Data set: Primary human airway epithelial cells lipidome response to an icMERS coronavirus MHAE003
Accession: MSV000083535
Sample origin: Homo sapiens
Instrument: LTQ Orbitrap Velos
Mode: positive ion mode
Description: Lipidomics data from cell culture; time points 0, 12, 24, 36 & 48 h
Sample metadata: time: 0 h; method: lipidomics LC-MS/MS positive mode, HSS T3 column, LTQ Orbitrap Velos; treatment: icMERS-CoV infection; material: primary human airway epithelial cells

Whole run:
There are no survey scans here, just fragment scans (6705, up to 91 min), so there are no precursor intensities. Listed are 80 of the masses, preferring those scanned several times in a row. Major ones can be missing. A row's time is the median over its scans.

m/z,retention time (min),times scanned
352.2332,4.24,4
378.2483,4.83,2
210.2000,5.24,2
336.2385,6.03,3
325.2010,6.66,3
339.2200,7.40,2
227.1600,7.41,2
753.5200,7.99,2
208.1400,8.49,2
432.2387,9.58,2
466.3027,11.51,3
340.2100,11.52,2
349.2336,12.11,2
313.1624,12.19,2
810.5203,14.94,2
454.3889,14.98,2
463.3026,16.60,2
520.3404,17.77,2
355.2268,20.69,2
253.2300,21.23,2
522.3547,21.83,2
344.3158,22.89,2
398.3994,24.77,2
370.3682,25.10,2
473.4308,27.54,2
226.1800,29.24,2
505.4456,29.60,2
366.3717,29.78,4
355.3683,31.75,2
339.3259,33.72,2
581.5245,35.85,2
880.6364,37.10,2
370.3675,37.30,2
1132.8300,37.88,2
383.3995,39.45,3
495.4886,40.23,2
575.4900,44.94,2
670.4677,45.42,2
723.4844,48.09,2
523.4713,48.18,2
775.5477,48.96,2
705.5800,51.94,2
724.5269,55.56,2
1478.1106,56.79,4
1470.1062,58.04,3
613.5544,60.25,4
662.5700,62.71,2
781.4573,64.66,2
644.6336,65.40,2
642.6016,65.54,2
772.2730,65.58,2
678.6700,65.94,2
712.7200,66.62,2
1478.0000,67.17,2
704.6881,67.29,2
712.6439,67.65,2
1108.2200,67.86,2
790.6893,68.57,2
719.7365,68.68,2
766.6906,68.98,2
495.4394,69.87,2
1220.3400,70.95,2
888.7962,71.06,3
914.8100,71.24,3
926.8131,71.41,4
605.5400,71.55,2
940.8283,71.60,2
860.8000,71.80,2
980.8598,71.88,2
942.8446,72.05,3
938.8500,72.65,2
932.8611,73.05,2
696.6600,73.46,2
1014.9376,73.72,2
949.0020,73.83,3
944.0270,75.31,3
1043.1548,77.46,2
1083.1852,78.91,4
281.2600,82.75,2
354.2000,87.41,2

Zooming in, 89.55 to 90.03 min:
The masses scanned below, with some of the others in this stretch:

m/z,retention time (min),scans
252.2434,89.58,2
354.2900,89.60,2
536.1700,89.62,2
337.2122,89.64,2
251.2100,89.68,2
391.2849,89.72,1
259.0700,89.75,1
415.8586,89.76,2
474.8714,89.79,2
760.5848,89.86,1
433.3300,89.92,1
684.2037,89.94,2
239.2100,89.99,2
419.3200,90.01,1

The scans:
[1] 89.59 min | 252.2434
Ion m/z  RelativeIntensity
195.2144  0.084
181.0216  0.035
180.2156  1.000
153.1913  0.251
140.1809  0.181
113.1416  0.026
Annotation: Ion formula C15H30N3+; adduct and structure open. A better scan would help confirm this. Some main peaks are unassigned, so the spectrum may be mixed.

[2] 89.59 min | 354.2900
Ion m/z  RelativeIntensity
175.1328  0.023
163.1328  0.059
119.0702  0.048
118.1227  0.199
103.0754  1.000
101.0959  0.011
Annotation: Low-mass fragments fit 118.1227 C6H16NO+. No confident formula. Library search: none.

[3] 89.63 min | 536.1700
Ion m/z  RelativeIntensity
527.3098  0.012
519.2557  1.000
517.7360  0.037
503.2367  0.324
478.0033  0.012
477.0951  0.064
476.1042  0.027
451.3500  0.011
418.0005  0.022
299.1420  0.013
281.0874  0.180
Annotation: Reads as siloxane background ion. A better scan would help confirm this.

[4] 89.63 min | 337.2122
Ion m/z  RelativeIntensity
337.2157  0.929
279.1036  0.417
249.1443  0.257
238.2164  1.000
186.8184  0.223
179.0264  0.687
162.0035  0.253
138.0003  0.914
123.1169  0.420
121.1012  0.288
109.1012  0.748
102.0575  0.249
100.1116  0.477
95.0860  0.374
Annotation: Low-mass fragments fit 123.1169 C9H15+, 121.1012 C9H13+, 109.1012 C8H13+, 100.1116 C6H14N+, 95.0860 C7H11+. No confident formula. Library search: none.

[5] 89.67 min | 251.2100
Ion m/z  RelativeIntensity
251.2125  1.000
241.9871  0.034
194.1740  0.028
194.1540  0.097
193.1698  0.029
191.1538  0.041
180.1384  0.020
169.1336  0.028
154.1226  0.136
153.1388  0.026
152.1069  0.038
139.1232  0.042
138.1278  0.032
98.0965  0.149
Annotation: Candidate ion formulas, none certain: C15H27N2O+, score 0.63. The first would be C15H26N2O as [M+H]+. If C15H27N2O+: assigned ions: 194.1540 C12H20NO+, 193.1698 C12H21N2+, 191.1538 C12H19N2+, 180.1384 C11H18NO+, 169.1336 C9H17N2O+, 154.1226 C9H16NO+, 153.1388 C9H17N2+, 152.1069 C9H14NO+, 139.1232 C8H15N2+, 138.1278 C9H16N+, 98.0965 C6H12N+. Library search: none.

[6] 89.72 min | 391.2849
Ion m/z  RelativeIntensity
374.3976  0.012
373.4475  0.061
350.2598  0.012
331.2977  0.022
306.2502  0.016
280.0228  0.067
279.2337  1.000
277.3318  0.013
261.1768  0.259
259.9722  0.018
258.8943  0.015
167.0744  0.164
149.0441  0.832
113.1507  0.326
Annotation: Reads as siloxane background ion.

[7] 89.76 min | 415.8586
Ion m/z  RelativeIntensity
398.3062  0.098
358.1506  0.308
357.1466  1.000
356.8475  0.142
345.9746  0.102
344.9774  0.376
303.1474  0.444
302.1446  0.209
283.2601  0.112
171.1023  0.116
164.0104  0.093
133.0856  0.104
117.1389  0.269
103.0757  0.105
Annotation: Low-mass fragments fit 117.1389 C6H17N2+. No confident formula. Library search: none.

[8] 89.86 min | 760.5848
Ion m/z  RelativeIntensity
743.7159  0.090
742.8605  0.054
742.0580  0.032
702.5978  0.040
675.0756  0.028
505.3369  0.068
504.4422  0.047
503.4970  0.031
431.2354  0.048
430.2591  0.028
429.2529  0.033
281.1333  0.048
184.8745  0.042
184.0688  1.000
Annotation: Ion formula C42H83NO8P+; adduct and structure open.

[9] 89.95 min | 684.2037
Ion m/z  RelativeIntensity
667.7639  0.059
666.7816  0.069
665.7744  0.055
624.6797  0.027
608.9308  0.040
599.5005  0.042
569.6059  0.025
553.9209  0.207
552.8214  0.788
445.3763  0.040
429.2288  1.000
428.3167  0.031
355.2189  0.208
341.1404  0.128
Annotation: Reads as siloxane background ion. A better scan would help confirm this.

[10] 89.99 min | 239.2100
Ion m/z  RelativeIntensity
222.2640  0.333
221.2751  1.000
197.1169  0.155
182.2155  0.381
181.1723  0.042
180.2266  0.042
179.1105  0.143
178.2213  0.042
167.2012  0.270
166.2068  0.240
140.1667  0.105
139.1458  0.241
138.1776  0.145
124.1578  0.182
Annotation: Ion formula C14H27N2O+; adduct and structure open. A better scan would help confirm this. Some main peaks are unassigned, so the spectrum may be mixed.

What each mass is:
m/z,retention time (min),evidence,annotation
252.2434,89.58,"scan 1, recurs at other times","probably C15H30N3+ (the spectrum may be mixed) (perhaps background, or a peak's tail)"
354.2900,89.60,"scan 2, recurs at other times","not assigned (perhaps background, or a peak's tail)"
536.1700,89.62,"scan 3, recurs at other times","probably a siloxane background ion (perhaps background, or a peak's tail)"
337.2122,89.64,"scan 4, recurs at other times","not assigned (perhaps background, or a peak's tail)"
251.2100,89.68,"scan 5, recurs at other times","not assigned (perhaps background, or a peak's tail)"
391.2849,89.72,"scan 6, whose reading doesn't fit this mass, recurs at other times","not assigned (perhaps background, or a peak's tail)"
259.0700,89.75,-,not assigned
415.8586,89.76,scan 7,not assigned
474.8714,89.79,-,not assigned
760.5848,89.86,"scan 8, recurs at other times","probably C42H83NO8P+ (perhaps background, or a peak's tail)"
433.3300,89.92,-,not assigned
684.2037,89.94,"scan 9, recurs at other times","probably a siloxane background ion (perhaps background, or a peak's tail)"
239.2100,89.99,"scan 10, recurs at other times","probably C14H27N2O+ (the spectrum may be mixed) (perhaps background, or a peak's tail)"
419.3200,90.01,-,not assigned